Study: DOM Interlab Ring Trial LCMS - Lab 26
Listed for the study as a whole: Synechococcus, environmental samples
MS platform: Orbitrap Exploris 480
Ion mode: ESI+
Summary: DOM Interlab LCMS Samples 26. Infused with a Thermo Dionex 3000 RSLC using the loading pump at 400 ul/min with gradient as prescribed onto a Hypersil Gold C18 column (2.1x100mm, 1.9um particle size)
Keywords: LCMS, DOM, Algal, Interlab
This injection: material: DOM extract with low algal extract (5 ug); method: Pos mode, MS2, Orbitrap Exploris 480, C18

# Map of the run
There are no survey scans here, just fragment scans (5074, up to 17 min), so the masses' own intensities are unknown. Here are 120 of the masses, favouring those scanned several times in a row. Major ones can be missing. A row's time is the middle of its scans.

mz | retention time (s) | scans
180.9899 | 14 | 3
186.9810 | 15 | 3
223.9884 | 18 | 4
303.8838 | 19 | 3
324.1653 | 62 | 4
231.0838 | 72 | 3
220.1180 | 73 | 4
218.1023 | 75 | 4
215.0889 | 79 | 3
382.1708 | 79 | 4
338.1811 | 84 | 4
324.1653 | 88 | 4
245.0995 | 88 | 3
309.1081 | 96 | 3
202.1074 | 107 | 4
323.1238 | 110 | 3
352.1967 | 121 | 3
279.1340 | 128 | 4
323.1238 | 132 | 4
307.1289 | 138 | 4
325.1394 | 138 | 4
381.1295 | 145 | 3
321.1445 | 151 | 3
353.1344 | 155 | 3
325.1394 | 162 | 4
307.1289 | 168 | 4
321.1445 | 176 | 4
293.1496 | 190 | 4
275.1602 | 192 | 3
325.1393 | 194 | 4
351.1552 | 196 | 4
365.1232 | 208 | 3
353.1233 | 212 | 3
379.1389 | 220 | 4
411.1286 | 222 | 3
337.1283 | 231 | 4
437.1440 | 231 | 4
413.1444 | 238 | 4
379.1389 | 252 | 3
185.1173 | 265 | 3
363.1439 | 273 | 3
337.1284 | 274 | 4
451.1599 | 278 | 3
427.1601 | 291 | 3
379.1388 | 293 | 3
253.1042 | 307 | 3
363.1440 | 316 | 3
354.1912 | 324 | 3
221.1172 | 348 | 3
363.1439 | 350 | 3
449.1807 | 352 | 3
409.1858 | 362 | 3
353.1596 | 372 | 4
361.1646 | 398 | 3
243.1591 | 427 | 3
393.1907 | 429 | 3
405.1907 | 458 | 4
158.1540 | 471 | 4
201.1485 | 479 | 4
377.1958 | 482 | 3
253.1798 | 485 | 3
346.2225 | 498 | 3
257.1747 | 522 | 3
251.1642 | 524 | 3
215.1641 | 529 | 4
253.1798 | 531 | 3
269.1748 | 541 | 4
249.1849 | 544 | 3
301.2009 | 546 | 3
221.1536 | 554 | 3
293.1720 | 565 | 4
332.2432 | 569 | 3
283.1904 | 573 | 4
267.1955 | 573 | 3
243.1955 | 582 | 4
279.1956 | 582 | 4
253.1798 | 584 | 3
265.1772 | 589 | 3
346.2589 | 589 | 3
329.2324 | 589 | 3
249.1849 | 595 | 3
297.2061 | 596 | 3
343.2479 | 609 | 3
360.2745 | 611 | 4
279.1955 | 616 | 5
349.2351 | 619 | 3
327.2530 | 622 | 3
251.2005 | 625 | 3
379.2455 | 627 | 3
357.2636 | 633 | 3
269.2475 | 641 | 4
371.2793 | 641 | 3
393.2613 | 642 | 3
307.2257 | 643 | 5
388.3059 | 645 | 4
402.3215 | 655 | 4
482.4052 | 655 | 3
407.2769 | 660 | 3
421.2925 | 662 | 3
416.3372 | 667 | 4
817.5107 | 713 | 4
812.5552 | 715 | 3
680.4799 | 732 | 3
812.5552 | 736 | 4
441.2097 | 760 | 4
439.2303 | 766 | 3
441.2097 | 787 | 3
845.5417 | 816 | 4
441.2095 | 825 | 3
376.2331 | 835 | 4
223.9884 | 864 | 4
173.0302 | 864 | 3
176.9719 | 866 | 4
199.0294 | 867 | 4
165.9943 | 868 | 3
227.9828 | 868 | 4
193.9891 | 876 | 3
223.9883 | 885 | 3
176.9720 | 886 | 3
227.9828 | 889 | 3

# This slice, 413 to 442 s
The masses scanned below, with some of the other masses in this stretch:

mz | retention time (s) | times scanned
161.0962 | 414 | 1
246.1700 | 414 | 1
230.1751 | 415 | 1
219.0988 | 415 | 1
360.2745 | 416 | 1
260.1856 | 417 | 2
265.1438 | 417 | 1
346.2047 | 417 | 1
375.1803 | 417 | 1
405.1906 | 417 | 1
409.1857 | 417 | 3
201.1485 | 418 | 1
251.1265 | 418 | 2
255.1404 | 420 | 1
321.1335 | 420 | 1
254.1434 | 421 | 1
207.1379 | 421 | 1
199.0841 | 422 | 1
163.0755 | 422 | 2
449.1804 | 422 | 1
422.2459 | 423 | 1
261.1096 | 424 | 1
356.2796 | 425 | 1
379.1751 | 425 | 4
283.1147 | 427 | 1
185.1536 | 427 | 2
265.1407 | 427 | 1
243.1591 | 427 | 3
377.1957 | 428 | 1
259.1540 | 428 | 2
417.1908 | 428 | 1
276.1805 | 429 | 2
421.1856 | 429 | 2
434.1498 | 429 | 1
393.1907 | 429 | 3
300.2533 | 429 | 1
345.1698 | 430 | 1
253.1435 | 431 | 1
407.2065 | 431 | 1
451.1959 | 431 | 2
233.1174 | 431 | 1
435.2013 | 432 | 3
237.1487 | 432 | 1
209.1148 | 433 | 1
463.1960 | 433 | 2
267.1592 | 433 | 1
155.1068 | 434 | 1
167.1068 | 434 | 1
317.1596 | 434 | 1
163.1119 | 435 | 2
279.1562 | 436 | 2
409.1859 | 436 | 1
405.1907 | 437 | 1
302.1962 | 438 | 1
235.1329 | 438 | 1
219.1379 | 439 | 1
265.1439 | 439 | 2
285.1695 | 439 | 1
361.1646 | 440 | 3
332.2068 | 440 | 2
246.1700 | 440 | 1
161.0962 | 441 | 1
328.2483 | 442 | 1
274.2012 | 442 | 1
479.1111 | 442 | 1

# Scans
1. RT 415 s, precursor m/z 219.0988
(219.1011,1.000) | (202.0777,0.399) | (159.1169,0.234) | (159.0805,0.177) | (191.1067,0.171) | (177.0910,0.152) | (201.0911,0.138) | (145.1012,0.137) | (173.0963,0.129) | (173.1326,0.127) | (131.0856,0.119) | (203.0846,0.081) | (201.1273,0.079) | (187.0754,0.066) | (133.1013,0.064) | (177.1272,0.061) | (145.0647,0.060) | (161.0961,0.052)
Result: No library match. Formula: undetermined. By mass alone: 133.1013 C10H13+.

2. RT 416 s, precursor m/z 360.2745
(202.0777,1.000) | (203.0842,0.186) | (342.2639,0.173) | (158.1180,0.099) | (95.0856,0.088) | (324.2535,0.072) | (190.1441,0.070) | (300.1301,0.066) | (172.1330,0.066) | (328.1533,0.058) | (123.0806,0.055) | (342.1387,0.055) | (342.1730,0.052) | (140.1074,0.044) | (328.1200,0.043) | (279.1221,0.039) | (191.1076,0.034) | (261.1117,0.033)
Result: The ion is C19H38NO5+. A better scan would help confirm this.

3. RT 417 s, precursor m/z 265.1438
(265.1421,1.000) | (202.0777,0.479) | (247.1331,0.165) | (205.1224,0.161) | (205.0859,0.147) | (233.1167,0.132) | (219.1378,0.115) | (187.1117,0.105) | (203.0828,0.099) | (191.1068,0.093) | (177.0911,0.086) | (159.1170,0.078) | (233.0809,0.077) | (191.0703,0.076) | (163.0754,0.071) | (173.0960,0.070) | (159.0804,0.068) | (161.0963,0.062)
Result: C15H21O4+; most likely C15H20O4 as [M+H]+. No structure assigned. Estimated probability 0.83.
Annotated peaks:
  265.1421 = C15H21O4+ precursor
  247.1331 = C15H19O3+
  233.1167 = C14H17O3+
  219.1378 = C14H19O2+
  205.1224 = C13H17O2+
  205.0859 = C12H13O3+
  191.1068 = C12H15O2+
  191.0703 = C11H11O3+
  187.1117 = C13H15O+
  177.0911 = C11H13O2+
  173.0960 = C12H13O+
  163.0754 = C10H11O2+
  161.0963 = C11H13O+
  159.1170 = C12H15+
  159.0804 = C11H11O+

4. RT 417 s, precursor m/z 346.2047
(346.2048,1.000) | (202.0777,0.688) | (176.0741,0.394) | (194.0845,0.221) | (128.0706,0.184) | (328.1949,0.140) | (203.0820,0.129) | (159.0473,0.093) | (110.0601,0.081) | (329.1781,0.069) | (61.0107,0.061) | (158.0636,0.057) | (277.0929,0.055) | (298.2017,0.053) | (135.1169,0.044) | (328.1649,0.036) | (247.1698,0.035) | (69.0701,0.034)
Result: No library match. Formula: undetermined. Losses from the precursor: NH3 to 329.1781, H2O to 328.1949. By mass alone: 135.1169 C10H15+, 128.0706 C6H10NO2+, 110.0601 C6H8NO+.

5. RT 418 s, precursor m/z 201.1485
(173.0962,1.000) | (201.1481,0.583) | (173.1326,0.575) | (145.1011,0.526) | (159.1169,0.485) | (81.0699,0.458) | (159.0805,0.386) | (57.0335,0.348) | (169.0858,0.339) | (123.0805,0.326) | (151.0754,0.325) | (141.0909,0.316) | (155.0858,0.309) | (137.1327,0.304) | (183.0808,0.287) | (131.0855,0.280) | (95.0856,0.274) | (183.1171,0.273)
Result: Ion formula probably C11H21O3+.

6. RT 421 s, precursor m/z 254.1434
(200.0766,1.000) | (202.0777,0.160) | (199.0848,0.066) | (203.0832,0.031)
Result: The ion is C11H20N5S+. A better scan would help confirm this. Much of the strong signal is not assigned to this ion.

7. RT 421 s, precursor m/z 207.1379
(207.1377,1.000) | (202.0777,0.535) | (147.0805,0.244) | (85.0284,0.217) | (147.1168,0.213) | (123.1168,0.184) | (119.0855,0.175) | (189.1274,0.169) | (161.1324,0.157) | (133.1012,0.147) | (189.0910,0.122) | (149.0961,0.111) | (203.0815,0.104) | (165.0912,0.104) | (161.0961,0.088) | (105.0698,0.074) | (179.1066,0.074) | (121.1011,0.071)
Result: The ion is C13H19O2+. Estimated probability 0.99.
Annotated peaks:
  207.1377 = C13H19O2+ precursor
  189.1274 = C13H17O+
  179.1066 = C11H15O2+
  165.0912 = C10H13O2+
  161.1324 = C12H17+
  161.0961 = C11H13O+
  149.0961 = C10H13O+
  147.1168 = C11H15+
  147.0805 = C10H11O+
  133.1012 = C10H13+
  123.1168 = C9H15+
  121.1011 = C9H13+
  119.0855 = C9H11+
  105.0698 = C8H9+
  85.0284 = C4H5O2+

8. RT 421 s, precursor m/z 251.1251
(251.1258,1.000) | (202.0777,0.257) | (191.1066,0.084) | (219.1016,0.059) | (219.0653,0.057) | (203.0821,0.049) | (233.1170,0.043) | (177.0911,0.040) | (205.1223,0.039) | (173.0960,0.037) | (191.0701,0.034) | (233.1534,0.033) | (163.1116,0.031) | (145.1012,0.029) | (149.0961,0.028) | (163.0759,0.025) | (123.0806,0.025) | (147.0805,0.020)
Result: Ion formula probably C12H20NaO4+. This ion alone may not settle the call.

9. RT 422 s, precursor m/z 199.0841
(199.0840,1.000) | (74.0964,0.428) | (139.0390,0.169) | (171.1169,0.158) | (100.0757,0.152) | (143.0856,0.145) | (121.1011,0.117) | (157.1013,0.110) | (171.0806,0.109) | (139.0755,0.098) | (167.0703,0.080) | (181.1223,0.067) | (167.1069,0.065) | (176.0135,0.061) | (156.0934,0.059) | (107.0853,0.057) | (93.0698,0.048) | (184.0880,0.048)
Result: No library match. Formula: undetermined. By mass alone: 167.0703 C9H11O3+, 139.0755 C8H11O2+, 139.0390 C7H7O3+, 107.0853 C8H11+, 100.0757 C5H10NO+, 93.0698 C7H9+, 74.0964 C4H12N+.

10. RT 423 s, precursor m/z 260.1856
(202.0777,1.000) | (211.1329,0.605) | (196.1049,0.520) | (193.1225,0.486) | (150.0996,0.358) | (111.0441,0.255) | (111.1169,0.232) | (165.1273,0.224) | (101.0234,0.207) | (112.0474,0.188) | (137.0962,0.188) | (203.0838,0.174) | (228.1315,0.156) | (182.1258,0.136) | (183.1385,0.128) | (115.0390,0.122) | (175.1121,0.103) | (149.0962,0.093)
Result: C13H26NO4+; most likely C13H22O4 as [M+NH4]+. No structure assigned. Estimated probability 0.94.
Annotated peaks:
  211.1329 = C12H19O3+
  193.1225 = C12H17O2+
  183.1385 = C11H19O2+
  175.1121 = C12H15O+
  165.1273 = C11H17O+
  149.0962 = C10H13O+
  137.0962 = C9H13O+
  115.0390 = C5H7O3+
  111.1169 = C8H15+
  111.0441 = C6H7O2+
  101.0234 = C4H5O3+

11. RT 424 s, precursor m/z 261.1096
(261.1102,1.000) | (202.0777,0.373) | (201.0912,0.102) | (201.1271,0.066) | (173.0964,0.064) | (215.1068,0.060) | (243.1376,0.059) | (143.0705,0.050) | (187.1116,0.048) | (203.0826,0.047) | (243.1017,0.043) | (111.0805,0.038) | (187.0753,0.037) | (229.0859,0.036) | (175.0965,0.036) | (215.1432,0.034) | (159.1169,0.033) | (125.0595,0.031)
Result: The ion is C13H18NaO4+. This ion alone may not settle the call.

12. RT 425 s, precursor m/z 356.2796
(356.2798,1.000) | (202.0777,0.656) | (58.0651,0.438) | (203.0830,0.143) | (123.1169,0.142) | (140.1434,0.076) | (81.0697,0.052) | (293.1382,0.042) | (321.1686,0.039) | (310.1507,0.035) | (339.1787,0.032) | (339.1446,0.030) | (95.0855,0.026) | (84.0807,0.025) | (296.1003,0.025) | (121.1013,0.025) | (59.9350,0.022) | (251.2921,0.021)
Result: Ion formula probably C20H38NO4+.

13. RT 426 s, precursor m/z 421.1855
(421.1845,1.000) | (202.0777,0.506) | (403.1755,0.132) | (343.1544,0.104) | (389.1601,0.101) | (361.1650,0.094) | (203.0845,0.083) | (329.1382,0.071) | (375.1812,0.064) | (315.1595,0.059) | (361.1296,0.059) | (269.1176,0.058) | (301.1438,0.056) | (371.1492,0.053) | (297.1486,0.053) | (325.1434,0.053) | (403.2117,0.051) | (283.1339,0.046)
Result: C22H29O8+; most likely C22H28O8 as [M+H]+. No structure assigned. Estimated probability 0.85.
Annotated peaks:
  421.1845 = C22H29O8+ precursor
  403.1755 = C22H27O7+
  389.1601 = C21H25O7+
  375.1812 = C21H27O6+
  371.1492 = C21H23O6+
  361.1650 = C20H25O6+
  343.1544 = C20H23O5+
  329.1382 = C19H21O5+
  325.1434 = C20H21O4+
  315.1595 = C19H23O4+
  301.1438 = C18H21O4+
  297.1486 = C19H21O3+
  269.1176 = C17H17O3+

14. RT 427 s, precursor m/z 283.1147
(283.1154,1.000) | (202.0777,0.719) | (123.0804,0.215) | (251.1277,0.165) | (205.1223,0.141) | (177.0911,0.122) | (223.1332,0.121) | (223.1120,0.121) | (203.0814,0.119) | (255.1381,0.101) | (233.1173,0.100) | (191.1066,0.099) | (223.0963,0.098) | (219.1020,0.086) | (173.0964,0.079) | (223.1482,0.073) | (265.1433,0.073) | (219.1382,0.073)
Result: Likely calcium adduct ion: CaC12H23N2OS+. Estimated probability 0.54.

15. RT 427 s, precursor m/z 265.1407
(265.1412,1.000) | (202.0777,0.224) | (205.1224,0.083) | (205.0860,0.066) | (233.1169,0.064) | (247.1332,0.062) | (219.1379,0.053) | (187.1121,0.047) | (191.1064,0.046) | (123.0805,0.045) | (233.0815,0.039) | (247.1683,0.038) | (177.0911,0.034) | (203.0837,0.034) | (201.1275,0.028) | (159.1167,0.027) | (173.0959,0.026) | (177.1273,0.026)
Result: Ion formula probably C13H22NaO4+. This ion alone may not settle the call.

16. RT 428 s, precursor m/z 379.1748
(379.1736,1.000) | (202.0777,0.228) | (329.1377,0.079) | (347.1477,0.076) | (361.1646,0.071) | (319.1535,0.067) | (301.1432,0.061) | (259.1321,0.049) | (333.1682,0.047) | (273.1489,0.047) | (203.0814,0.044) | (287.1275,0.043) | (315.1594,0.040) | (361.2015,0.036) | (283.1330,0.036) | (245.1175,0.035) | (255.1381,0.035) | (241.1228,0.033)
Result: C20H27O7+; most likely C20H26O7 as [M+H]+. No structure assigned. Estimated probability 0.87.
Annotated peaks:
  379.1736 = C20H27O7+ precursor
  361.1646 = C20H25O6+
  329.1377 = C19H21O5+
  319.1535 = C18H23O5+
  315.1594 = C19H23O4+
  301.1432 = C18H21O4+
  287.1275 = C17H19O4+
  283.1330 = C18H19O3+
  273.1489 = C17H21O3+
  259.1321 = C16H19O3+
  255.1381 = C17H19O2+
  245.1175 = C15H17O3+
  241.1228 = C16H17O2+

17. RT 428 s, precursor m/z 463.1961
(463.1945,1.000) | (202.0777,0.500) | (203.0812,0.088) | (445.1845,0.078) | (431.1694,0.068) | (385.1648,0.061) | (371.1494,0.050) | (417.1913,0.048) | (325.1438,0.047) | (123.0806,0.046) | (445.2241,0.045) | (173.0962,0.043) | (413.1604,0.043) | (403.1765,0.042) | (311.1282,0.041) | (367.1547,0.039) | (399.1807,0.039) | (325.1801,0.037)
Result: C24H31O9+; most likely C24H30O9 as [M+H]+. No structure assigned. A better scan would help confirm this. Estimated probability 0.79.
Annotated peaks:
  463.1945 = C24H31O9+ precursor
  445.1845 = C24H29O8+
  431.1694 = C23H27O8+
  417.1913 = C23H29O7+
  413.1604 = C23H25O7+
  399.1807 = C23H27O6+
  385.1648 = C22H25O6+
  371.1494 = C21H23O6+
  367.1547 = C22H23O5+
  325.1801 = C21H25O3+
  325.1438 = C20H21O4+
  311.1282 = C19H19O4+
  173.0962 = C12H13O+

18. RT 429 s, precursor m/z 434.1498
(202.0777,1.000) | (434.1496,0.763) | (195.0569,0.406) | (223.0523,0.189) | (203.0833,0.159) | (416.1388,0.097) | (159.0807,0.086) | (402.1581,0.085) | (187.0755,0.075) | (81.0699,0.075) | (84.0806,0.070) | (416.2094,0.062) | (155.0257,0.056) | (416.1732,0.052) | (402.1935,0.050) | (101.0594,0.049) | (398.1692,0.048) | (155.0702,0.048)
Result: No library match. Candidate ion formulas, none certain: C20H30Cl2NO5+ 0.12. By mass alone: 84.0806 C5H10N+, 81.0699 C6H9+.

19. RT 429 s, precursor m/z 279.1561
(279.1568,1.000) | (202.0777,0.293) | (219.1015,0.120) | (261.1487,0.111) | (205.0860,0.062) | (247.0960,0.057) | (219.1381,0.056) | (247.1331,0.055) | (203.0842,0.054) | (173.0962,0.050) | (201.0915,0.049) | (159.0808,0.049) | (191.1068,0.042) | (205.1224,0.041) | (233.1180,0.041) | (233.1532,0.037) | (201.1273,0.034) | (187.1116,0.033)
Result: Ion formula probably C14H24NaO4+. This ion alone may not settle the call.

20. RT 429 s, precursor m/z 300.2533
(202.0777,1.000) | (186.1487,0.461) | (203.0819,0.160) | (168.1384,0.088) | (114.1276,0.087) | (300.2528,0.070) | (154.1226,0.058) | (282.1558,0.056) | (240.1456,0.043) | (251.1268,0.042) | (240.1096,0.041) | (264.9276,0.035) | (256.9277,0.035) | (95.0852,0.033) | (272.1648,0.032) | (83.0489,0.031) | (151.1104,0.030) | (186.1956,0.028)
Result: The ion is C17H34NO3+. A better scan would help confirm this.

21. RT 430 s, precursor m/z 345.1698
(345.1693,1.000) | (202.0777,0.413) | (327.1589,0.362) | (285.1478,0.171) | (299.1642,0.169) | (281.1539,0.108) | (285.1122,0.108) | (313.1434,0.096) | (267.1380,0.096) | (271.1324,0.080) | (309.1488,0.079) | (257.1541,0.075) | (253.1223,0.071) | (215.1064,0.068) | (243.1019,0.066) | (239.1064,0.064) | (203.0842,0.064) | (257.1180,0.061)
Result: The ion is C20H25O5+. Estimated probability 1.00.
Annotated peaks:
  345.1693 = C20H25O5+ precursor
  327.1589 = C20H23O4+
  313.1434 = C19H21O4+
  309.1488 = C20H21O3+
  299.1642 = C19H23O3+
  285.1478 = C18H21O3+
  285.1122 = C17H17O4+
  281.1539 = C19H21O2+
  271.1324 = C17H19O3+
  267.1380 = C18H19O2+
  257.1541 = C17H21O2+
  257.1180 = C16H17O3+
  253.1223 = C17H17O2+
  243.1019 = C15H15O3+
  239.1064 = C16H15O2+
  215.1064 = C14H15O2+

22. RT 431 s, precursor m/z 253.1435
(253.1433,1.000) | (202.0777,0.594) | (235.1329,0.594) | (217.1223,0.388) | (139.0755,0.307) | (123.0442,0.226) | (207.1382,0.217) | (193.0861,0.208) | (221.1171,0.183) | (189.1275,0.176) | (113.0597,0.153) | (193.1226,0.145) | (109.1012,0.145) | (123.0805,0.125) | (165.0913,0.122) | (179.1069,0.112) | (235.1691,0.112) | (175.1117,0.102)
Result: The ion is C14H21O4+. Estimated probability 1.00.
Annotated peaks:
  253.1433 = C14H21O4+ precursor
  235.1329 = C14H19O3+
  221.1171 = C13H17O3+
  217.1223 = C14H17O2+
  207.1382 = C13H19O2+
  193.1226 = C12H17O2+
  193.0861 = C11H13O3+
  189.1275 = C13H17O+
  179.1069 = C11H15O2+
  175.1117 = C12H15O+
  165.0913 = C10H13O2+
  139.0755 = C8H11O2+
  123.0442 = C7H7O2+
  113.0597 = C6H9O2+
  109.1012 = C8H13+

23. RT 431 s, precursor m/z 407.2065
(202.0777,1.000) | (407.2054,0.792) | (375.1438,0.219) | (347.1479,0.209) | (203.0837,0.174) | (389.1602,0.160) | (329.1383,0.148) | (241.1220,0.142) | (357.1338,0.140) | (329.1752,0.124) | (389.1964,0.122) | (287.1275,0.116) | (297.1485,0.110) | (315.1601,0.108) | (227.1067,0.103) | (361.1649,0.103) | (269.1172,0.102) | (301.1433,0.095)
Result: Ion formula probably C22H31O7+. Estimated probability 0.81.
Annotated peaks:
  407.2054 = C22H31O7+ precursor
  389.1964 = C22H29O6+
  361.1649 = C20H25O6+
  347.1479 = C19H23O6+
  329.1752 = C20H25O4+
  329.1383 = C19H21O5+
  301.1433 = C18H21O4+
  297.1485 = C19H21O3+
  287.1275 = C17H19O4+
  241.1220 = C16H17O2+
  227.1067 = C15H15O2+

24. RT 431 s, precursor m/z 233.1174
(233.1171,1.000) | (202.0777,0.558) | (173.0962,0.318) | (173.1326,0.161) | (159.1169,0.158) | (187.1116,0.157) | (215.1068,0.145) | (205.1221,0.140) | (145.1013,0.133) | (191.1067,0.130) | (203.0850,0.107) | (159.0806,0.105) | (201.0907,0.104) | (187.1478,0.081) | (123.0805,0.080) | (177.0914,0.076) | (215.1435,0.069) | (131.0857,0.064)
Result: The ion is C14H17O3+. Estimated probability 0.99.
Annotated peaks:
  233.1171 = C14H17O3+ precursor
  215.1068 = C14H15O2+
  205.1221 = C13H17O2+
  201.0907 = C13H13O2+
  191.1067 = C12H15O2+
  187.1116 = C13H15O+
  177.0914 = C11H13O2+
  173.0962 = C12H13O+
  159.1169 = C12H15+
  159.0806 = C11H11O+
  145.1013 = C11H13+
  131.0857 = C10H11+

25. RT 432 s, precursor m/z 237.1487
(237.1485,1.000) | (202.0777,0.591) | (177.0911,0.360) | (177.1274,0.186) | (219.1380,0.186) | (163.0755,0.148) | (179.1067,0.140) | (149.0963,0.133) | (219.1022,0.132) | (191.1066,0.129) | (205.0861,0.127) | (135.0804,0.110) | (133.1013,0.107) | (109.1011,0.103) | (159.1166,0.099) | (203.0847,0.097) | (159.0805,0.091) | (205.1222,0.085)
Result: C14H21O3+; most likely C14H20O3 as [M+H]+. No structure assigned. Estimated probability 0.84.
Annotated peaks:
  237.1485 = C14H21O3+ precursor
  219.1380 = C14H19O2+
  205.1222 = C13H17O2+
  191.1066 = C12H15O2+
  179.1067 = C11H15O2+
  177.1274 = C12H17O+
  177.0911 = C11H13O2+
  163.0755 = C10H11O2+
  159.1166 = C12H15+
  159.0805 = C11H11O+
  149.0963 = C10H13O+
  135.0804 = C9H11O+
  133.1013 = C10H13+
  109.1011 = C8H13+

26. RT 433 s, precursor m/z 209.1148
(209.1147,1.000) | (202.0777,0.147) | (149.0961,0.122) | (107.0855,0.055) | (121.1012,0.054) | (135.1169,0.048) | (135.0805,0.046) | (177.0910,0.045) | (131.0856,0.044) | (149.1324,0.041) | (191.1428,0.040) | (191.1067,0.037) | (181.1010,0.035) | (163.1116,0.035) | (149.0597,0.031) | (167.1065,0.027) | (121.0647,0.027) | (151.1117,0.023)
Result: C10H18NaO3+; most likely C10H18O3 as [M+Na]+. No structure assigned. Estimated probability 0.73.
Annotated peaks:
  209.1147 = C10H18NaO3+ precursor
  167.1065 = C10H15O2+
  151.1117 = C10H15O+
  149.0961 = C10H13O+
  135.1169 = C10H15+
  135.0805 = C9H11O+
  131.0856 = C10H11+
  121.1012 = C9H13+
  121.0647 = C8H9O+
  107.0855 = C8H11+

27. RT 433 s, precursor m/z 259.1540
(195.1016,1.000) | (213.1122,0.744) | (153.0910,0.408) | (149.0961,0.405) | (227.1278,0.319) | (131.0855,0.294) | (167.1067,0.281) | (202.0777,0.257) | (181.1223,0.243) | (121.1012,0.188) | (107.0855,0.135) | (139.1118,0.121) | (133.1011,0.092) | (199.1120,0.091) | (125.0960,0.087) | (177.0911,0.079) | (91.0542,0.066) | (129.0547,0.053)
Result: C13H23O5+; most likely C13H22O5 as [M+H]+. No structure assigned. Estimated probability 0.98.
Annotated peaks:
  227.1278 = C12H19O4+
  213.1122 = C11H17O4+
  195.1016 = C11H15O3+
  181.1223 = C11H17O2+
  177.0911 = C11H13O2+
  167.1067 = C10H15O2+
  153.0910 = C9H13O2+
  149.0961 = C10H13O+
  139.1118 = C9H15O+
  133.1011 = C10H13+
  131.0855 = C10H11+
  129.0547 = C6H9O3+
  125.0960 = C8H13O+
  121.1012 = C9H13+
  107.0855 = C8H11+
  91.0542 = C7H7+

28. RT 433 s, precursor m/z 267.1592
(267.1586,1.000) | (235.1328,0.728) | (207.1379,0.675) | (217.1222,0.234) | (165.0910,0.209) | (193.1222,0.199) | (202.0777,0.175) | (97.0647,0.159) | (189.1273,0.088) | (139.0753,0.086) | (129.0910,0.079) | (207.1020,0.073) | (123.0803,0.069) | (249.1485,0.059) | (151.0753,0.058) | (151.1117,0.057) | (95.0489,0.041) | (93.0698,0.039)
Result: The ion is C15H23O4+. Estimated probability 1.00.
Annotated peaks:
  267.1586 = C15H23O4+ precursor
  249.1485 = C15H21O3+
  235.1328 = C14H19O3+
  217.1222 = C14H17O2+
  207.1379 = C13H19O2+
  207.1020 = C12H15O3+
  193.1222 = C12H17O2+
  189.1273 = C13H17O+
  165.0910 = C10H13O2+
  151.1117 = C10H15O+
  151.0753 = C9H11O2+
  139.0753 = C8H11O2+
  129.0910 = C7H13O2+
  97.0647 = C6H9O+
  95.0489 = C6H7O+
  93.0698 = C7H9+

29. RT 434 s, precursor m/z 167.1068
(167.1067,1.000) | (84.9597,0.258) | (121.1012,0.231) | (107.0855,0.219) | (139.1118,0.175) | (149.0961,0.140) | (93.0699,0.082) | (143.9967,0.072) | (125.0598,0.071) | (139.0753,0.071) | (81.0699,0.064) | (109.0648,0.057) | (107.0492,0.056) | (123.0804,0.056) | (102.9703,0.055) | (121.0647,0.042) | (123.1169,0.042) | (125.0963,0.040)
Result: The ion is C10H15O2+. Estimated probability 1.00.
Annotated peaks:
  167.1067 = C10H15O2+ precursor
  149.0961 = C10H13O+
  139.1118 = C9H15O+
  139.0753 = C8H11O2+
  125.0963 = C8H13O+
  125.0598 = C7H9O2+
  123.1169 = C9H15+
  121.1012 = C9H13+
  121.0647 = C8H9O+
  109.0648 = C7H9O+
  107.0855 = C8H11+
  107.0492 = C7H7O+
  93.0699 = C7H9+
  81.0699 = C6H9+

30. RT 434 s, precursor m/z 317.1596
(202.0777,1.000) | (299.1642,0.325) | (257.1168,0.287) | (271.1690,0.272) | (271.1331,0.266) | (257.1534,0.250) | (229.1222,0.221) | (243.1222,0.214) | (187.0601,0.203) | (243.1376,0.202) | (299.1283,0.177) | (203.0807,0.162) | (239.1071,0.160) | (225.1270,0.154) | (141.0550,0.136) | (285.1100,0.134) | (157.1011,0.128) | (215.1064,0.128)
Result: Likely calcium adduct ion: CaC10H28N3O4Na+. Estimated probability 0.50.

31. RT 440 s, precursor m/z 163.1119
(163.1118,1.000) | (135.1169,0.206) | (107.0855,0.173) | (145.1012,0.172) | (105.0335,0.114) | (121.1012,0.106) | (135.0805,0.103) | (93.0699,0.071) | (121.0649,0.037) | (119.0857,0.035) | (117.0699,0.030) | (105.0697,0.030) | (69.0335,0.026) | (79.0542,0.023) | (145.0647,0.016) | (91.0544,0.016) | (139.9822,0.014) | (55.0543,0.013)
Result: The ion is C11H15O+. Estimated probability 1.00.
Annotated peaks:
  163.1118 = C11H15O+ precursor
  145.1012 = C11H13+
  135.1169 = C10H15+
  135.0805 = C9H11O+
  121.1012 = C9H13+
  121.0649 = C8H9O+
  119.0857 = C9H11+
  117.0699 = C9H9+
  107.0855 = C8H11+
  105.0697 = C8H9+
  105.0335 = C7H5O+
  93.0699 = C7H9+
  91.0544 = C7H7+
  79.0542 = C6H7+
  69.0335 = C4H5O+
  55.0543 = C4H7+

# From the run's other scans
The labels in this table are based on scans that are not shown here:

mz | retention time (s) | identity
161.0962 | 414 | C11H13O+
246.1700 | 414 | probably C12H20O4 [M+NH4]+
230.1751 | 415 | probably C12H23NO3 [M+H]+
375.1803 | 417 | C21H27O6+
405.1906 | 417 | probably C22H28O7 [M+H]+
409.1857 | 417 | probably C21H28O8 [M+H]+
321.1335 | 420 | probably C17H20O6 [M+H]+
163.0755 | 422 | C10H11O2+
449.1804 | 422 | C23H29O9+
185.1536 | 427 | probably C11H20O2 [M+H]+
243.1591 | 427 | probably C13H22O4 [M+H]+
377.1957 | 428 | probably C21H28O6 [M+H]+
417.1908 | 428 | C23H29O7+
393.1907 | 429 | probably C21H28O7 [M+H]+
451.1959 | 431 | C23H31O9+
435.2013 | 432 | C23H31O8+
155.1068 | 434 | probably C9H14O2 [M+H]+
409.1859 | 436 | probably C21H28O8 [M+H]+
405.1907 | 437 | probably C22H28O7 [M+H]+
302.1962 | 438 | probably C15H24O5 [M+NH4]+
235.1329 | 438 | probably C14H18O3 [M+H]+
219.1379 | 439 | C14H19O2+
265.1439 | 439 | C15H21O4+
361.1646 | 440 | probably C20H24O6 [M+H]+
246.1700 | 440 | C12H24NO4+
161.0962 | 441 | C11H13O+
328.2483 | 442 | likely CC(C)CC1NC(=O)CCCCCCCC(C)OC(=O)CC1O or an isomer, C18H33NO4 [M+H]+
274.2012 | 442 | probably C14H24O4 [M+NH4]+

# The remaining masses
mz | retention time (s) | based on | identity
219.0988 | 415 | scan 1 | no label
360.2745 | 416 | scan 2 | probably C19H38NO5+
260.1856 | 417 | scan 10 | probably C13H22O4 [M+NH4]+
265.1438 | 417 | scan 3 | probably C15H20O4 [M+H]+
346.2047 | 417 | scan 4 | no label
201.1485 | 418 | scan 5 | tentatively C11H21O3+
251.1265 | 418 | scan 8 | tentatively C12H20NaO4+
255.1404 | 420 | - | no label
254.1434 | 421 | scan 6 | probably C11H20N5S+ (the spectrum may be mixed)
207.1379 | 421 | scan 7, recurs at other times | C13H19O2+ (perhaps background, or a peak's tail)
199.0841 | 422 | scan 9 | no label
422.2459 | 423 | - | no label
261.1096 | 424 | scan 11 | probably C13H18NaO4+
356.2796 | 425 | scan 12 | tentatively C20H38NO4+
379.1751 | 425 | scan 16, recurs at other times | probably C20H26O7 [M+H]+ (perhaps background, or a peak's tail)
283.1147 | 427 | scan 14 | probably a calcium adduct ion
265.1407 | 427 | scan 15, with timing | probably [M+Na]+ of the molecule that gives 243.1591 (C13H22O4)
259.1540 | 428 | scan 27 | probably C13H22O5 [M+H]+
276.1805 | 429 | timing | probably [M+NH4]+ of the molecule that gives 259.1540 (C13H22O5)
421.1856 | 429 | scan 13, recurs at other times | probably C22H28O8 [M+H]+ (perhaps background, or a peak's tail)
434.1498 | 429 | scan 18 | no label
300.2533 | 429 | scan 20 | probably C17H34NO3+
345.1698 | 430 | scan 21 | C20H25O5+
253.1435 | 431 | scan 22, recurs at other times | C14H21O4+ (perhaps background, or a peak's tail)
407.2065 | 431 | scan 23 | tentatively C22H31O7+
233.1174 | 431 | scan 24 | C14H17O3+
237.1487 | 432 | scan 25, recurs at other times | probably C14H20O3 [M+H]+ (perhaps background, or a peak's tail)
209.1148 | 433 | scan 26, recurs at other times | probably C10H18O3 [M+Na]+ (perhaps background, or a peak's tail)
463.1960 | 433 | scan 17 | probably C24H30O9 [M+H]+
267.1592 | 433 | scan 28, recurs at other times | C15H23O4+ (perhaps background, or a peak's tail)
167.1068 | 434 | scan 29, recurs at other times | C10H15O2+ (perhaps background, or a peak's tail)
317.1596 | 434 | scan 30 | probably a calcium adduct ion
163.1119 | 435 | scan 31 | C11H15O+
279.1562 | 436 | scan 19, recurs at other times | tentatively C14H24NaO4+ (perhaps background, or a peak's tail)
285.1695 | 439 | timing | probably [M+H]+ of the molecule that gives 302.1962 (C15H24O5)
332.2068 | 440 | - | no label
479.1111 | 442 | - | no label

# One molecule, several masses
- At 427 s, 2 masses probably come from one molecule, C13H22O4: 243.1591 [M+H]+ and 265.1407 [M+Na]+.
- At 428 s, 2 masses probably come from one molecule, C13H22O5: 259.1540 [M+H]+ and 276.1805 [M+NH4]+.
- At 438 s, 2 masses probably come from one molecule, C15H24O5: 302.1962 [M+NH4]+ and 285.1695 [M+H]+.